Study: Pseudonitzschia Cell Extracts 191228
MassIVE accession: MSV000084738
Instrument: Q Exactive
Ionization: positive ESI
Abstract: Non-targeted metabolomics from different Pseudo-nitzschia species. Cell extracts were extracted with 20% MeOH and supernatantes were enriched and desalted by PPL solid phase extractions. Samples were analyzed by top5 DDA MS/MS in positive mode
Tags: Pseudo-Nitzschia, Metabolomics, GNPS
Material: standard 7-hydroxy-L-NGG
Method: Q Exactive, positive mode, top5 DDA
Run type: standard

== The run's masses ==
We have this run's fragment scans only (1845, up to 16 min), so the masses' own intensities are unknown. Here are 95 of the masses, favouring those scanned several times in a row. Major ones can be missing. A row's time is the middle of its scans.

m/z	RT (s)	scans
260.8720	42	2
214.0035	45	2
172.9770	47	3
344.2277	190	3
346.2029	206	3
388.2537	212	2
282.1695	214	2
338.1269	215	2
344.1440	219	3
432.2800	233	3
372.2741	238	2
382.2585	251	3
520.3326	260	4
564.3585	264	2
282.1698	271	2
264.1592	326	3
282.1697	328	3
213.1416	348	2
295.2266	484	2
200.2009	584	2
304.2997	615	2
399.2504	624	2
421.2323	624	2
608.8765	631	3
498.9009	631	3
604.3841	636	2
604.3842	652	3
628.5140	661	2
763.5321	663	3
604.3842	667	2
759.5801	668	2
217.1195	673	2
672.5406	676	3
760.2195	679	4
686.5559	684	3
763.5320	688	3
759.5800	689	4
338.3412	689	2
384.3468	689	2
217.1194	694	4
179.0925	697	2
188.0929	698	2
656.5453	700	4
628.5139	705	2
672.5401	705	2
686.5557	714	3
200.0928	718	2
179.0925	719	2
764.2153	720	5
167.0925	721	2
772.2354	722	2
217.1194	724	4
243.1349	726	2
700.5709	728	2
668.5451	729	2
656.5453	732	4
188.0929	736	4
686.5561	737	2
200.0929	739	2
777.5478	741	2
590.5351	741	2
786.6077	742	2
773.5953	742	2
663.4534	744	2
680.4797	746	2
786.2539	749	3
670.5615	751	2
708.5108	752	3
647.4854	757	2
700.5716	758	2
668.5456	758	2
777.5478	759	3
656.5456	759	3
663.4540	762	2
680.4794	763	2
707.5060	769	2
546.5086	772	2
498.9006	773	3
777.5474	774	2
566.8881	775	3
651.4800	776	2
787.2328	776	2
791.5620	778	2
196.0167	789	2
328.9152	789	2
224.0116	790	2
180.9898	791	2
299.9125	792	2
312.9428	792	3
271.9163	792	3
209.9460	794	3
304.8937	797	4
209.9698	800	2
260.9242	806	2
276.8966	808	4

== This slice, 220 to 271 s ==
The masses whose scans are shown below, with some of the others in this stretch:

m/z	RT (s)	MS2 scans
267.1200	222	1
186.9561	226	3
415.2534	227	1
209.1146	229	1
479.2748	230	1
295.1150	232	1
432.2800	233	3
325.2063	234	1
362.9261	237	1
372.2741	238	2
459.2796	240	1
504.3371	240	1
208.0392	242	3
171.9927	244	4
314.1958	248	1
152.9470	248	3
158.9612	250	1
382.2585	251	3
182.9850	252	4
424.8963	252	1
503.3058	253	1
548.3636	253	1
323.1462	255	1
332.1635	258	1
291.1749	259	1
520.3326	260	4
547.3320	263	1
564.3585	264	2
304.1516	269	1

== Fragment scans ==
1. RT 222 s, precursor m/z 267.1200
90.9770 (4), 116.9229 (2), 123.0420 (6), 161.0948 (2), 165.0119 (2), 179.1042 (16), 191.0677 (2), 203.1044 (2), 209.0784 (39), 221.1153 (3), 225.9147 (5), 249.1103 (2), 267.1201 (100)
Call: C12H20NaO5+; most likely C12H20O5 as [M+Na]+. No structure assigned. Estimated probability 0.90.
Assigned peaks: 123.0420 = C5H8NaO2+; 161.0948 = C9H14NaO+; 179.1042 = C9H16NaO2+ (loss of C3H4O3); 191.0677 = C9H12NaO3+ (loss of C3H8O2); 203.1044 = C11H16NaO2+ (loss of CH2O2 + H2O); 209.0784 = C9H14NaO4+ (loss of C3H6O); 221.1153 = C11H18NaO3+ (loss of CH2O2); 249.1103 = C12H18NaO4+ (loss of H2O); 267.1201 = precursor

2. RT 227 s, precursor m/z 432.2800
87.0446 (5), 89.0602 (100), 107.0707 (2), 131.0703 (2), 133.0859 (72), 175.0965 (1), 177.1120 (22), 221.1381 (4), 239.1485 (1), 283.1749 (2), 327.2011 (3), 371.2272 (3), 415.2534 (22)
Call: Likely Nonaethylene glycol, OCCOCCOCCOCCOCCOCCOCCOCCOCCO (C18H38O10, [M+NH4]+). Estimated probability 0.88. Class: Organooxygen compounds.
Possible structures for C18H38O10 [M+NH4]+ (probability): Nonaethylene glycol, OCCOCCOCCOCCOCCOCCOCCOCCOCCO (0.88); something else (0.12)
Assigned peaks: 87.0446 = C4H7O2+; 89.0602 = C4H9O2+ from *CCOCCO; 133.0859 = C6H13O3+ from *CCOCCOCCO; 177.1120 = C8H17O4+ from *CCOCCOCCOCCO

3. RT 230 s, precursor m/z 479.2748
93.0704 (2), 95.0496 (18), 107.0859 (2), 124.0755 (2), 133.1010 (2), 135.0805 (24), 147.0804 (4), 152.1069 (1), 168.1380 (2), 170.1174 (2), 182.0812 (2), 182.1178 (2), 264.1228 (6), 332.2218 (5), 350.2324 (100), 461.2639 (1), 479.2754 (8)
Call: Tentative composition C25H39N2O7+.

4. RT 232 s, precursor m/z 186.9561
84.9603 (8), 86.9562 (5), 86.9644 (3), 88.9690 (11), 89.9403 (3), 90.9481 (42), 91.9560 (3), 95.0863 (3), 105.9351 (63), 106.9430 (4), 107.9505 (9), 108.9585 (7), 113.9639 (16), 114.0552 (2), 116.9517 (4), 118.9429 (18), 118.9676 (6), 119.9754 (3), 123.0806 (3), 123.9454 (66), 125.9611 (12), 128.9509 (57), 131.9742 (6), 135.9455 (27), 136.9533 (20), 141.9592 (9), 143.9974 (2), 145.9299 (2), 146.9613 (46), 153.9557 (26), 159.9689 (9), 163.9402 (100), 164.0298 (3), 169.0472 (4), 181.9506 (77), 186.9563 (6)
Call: Likely inorganic or metal-containing ion. Estimated probability 0.80.

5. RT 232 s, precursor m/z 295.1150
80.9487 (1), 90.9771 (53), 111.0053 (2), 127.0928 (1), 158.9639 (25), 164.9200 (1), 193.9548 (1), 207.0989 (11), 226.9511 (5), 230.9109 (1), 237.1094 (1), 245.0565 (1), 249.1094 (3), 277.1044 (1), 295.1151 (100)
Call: Ion formula C13H20NaO6+; adduct and structure open. A better scan would help confirm this.

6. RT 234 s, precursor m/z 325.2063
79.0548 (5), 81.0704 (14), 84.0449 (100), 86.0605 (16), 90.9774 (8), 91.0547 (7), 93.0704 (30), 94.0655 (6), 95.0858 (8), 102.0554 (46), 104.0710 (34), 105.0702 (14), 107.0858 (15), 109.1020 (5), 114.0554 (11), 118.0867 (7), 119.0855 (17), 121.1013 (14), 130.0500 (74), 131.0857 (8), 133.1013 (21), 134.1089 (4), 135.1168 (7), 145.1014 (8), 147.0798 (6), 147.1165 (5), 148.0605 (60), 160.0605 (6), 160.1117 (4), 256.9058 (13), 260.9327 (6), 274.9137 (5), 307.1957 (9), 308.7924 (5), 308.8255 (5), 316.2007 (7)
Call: No confident formula. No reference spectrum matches.

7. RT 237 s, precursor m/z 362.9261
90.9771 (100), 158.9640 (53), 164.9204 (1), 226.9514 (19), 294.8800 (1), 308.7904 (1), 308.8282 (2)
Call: Likely salt cluster ion. Estimated probability 0.94.

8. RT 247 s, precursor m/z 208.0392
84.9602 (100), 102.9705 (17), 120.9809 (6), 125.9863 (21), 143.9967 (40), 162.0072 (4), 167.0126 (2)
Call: Likely calcium adduct ion: CaC7H10N3O2+. Estimated probability 0.80.

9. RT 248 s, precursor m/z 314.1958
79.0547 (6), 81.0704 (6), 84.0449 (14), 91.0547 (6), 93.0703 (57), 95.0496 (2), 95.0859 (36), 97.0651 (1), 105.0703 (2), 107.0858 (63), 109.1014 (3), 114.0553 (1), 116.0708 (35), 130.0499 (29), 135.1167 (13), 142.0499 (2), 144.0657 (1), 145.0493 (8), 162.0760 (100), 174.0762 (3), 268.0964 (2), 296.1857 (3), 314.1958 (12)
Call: C16H28NO5+; most likely C16H27NO5 as [M+H]+. No structure assigned. Estimated probability 0.86.
Assigned peaks: 79.0547 = C6H7+; 81.0704 = C6H9+; 84.0449 = C4H6NO+; 91.0547 = C7H7+; 93.0703 = C7H9+; 95.0859 = C7H11+; 107.0858 = C8H11+; 116.0708 = C5H10NO2+; 130.0499 = C5H8NO3+; 135.1167 = C10H15+; 145.0493 = C6H9O4+; 162.0760 = C6H12NO4+; 314.1958 = precursor

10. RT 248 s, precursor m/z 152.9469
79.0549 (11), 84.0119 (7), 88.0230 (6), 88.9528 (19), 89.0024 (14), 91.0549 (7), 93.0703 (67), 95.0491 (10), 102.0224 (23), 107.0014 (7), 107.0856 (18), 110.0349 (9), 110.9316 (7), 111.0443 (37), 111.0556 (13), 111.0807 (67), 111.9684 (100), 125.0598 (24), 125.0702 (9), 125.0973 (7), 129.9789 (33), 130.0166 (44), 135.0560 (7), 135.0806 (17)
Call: No confident formula. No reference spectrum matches.

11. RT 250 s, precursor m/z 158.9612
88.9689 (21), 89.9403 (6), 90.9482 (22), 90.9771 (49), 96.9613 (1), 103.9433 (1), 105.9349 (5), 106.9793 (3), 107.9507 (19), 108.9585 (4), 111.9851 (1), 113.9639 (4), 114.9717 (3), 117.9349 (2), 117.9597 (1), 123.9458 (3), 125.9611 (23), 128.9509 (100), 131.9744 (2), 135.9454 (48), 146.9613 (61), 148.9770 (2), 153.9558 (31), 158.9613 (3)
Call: Likely inorganic or metal-containing ion. Estimated probability 0.80.

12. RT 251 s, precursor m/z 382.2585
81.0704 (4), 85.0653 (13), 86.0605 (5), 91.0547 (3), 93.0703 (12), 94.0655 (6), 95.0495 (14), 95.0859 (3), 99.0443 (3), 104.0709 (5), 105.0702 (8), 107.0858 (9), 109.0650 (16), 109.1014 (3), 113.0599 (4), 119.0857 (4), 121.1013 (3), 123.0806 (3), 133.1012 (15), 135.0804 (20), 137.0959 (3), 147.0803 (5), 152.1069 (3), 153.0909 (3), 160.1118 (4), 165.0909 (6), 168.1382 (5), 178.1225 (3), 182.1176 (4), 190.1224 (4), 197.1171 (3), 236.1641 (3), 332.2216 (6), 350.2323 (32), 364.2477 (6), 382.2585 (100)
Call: C21H36NO5+; most likely C21H35NO5 as [M+H]+. No structure assigned. Estimated probability 0.87.
Assigned peaks: 81.0704 = C6H9+; 85.0653 = C5H9O+; 86.0605 = C4H8NO+; 91.0547 = C7H7+; 93.0703 = C7H9+; 94.0655 = C6H8N+; 95.0495 = C6H7O+; 95.0859 = C7H11+; 99.0443 = C5H7O2+; 104.0709 = C4H10NO2+; 105.0702 = C8H9+; 107.0858 = C8H11+; 109.0650 = C7H9O+; 109.1014 = C8H13+; 113.0599 = C6H9O2+; 119.0857 = C9H11+; 121.1013 = C9H13+; 123.0806 = C8H11O+; 133.1012 = C10H13+; 135.0804 = C9H11O+; 137.0959 = C9H13O+; 147.0803 = C10H11O+; 152.1069 = C9H14NO+; 153.0909 = C9H13O2+; 160.1118 = C11H14N+; 165.0909 = C10H13O2+; 168.1382 = C10H18NO+; 178.1225 = C11H16NO+; 182.1176 = C10H16NO2+; 190.1224 = C12H16NO+; 197.1171 = C11H17O3+; 382.2585 = precursor

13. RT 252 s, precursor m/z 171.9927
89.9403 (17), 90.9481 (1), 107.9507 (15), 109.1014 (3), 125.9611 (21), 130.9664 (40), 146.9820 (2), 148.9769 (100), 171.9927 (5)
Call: Likely inorganic or metal-containing ion. Estimated probability 0.80.

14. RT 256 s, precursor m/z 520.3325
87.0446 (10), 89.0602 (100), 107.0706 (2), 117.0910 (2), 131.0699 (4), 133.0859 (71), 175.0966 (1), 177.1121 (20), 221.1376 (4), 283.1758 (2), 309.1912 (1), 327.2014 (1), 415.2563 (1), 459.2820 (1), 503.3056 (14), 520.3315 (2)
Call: Putatively undecaethylene glycol (C22H46O12, [M+NH4]+): OCCOCCOCCOCCOCCOCCOCCOCCOCCOCCOCCO Isomers are not excluded. Compound class: Organooxygen compounds.
Assigned peaks: 87.0446 = C4H7O2+; 89.0602 = C4H9O2+ from *CCOCCO; 131.0699 = C6H11O3+; 133.0859 = C6H13O3+ from *CCOCCOCCO; 175.0966 = C8H15O4+; 177.1121 = C8H17O4+ from *CCOCCOCCOCCO; 520.3315 = precursor

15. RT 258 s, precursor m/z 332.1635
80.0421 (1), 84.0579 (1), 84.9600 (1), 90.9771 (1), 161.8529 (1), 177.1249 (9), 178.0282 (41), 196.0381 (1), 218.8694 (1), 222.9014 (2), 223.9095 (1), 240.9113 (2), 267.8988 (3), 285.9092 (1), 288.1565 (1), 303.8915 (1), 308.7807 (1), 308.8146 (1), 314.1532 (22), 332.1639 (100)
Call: Mass differences fit H2O to 314.1532. Formula candidates: C14H26N3O4S+, score 0.27. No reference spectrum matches.

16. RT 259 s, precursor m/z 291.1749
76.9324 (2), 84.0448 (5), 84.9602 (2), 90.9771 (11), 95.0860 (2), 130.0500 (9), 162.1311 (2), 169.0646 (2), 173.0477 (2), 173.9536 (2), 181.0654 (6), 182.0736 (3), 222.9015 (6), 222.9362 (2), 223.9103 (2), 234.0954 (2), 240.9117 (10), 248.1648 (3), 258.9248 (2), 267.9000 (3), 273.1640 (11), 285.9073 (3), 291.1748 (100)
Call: No confident formula. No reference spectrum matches.

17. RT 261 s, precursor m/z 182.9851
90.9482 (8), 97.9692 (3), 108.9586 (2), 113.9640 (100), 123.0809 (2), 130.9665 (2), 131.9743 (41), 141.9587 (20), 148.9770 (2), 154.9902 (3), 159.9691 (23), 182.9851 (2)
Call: Likely inorganic or metal-containing ion. Estimated probability 0.80.

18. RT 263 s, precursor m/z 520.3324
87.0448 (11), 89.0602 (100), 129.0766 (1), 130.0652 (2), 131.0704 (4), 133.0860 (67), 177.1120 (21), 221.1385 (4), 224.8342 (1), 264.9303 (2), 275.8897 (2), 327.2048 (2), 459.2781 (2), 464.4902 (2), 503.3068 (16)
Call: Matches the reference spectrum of undecaethylene glycol. Formula C22H46O12, ion [M+NH4]+, structure OCCOCCOCCOCCOCCOCCOCCOCCOCCOCCOCCO. Class: Organic oxygen compounds > Organooxygen compounds.
Assigned peaks: 87.0448 = C4H7O2+; 89.0602 = C4H9O2+ from *CCOCCO; 131.0704 = C6H11O3+; 133.0860 = C6H13O3+ from *CCOCCOCCO; 177.1120 = C8H17O4+ from *CCOCCOCCOCCO; 221.1385 = C10H21O5+ from *CCOCCOCCOCCOCCO; 503.3068 = C22H47O12+ (loss of NH3)

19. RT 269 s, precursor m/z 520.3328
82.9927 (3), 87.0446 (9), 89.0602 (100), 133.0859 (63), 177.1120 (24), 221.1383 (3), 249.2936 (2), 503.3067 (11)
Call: Level 2: undecaethylene glycol | C22H46O12 | [M+NH4]+ | OCCOCCOCCOCCOCCOCCOCCOCCOCCOCCOCCO. (Organooxygen compounds).
Assigned peaks: 87.0446 = C4H7O2+; 89.0602 = C4H9O2+ from *CCOCCO; 133.0859 = C6H13O3+ from *CCOCCOCCO; 177.1120 = C8H17O4+ from *CCOCCOCCOCCO; 221.1383 = C10H21O5+ from *CCOCCOCCOCCOCCO; 503.3067 = C22H47O12+ (loss of NH3)

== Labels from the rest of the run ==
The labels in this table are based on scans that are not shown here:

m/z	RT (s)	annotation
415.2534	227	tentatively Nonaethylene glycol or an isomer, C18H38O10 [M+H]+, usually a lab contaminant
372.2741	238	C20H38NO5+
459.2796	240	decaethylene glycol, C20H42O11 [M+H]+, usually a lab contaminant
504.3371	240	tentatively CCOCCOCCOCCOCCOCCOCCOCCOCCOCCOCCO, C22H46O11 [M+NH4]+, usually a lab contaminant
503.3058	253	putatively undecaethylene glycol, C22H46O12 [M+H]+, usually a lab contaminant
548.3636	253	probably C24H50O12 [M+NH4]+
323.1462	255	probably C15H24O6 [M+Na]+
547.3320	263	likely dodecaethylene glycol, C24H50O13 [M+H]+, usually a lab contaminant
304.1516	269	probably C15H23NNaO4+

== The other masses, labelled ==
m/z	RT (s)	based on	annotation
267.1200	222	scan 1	probably C12H20O5 [M+Na]+
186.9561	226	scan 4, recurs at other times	probably an inorganic or metal-containing ion (perhaps background, or a peak's tail)
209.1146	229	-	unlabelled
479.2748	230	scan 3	tentatively C25H39N2O7+
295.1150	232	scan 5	probably C13H20NaO6+
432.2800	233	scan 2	likely Nonaethylene glycol, C18H38O10 [M+NH4]+, usually a lab contaminant
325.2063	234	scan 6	unlabelled
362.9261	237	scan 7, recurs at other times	probably a salt cluster ion (perhaps background, or a peak's tail)
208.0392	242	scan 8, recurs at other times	probably a calcium adduct ion (perhaps background, or a peak's tail)
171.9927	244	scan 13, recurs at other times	probably an inorganic or metal-containing ion (perhaps background, or a peak's tail)
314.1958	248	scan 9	probably C16H27NO5 [M+H]+
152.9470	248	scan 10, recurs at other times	unlabelled (perhaps background, or a peak's tail)
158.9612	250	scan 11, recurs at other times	probably an inorganic or metal-containing ion (perhaps background, or a peak's tail)
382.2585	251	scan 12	probably C21H35NO5 [M+H]+
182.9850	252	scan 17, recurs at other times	probably an inorganic or metal-containing ion (perhaps background, or a peak's tail)
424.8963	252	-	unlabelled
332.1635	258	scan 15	unlabelled
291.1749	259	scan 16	unlabelled
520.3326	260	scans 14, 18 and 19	putatively undecaethylene glycol, C22H46O12 [M+NH4]+, usually a lab contaminant
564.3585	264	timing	probably [M+NH4]+ of the molecule that gives 547.3320 (likely dodecaethylene glycol), usually a lab contaminant

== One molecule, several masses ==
- At 263 s, 2 masses probably come from one molecule, likely dodecaethylene glycol (C24H50O13), usually a lab contaminant: 547.3320 [M+H]+ and 564.3585 [M+NH4]+.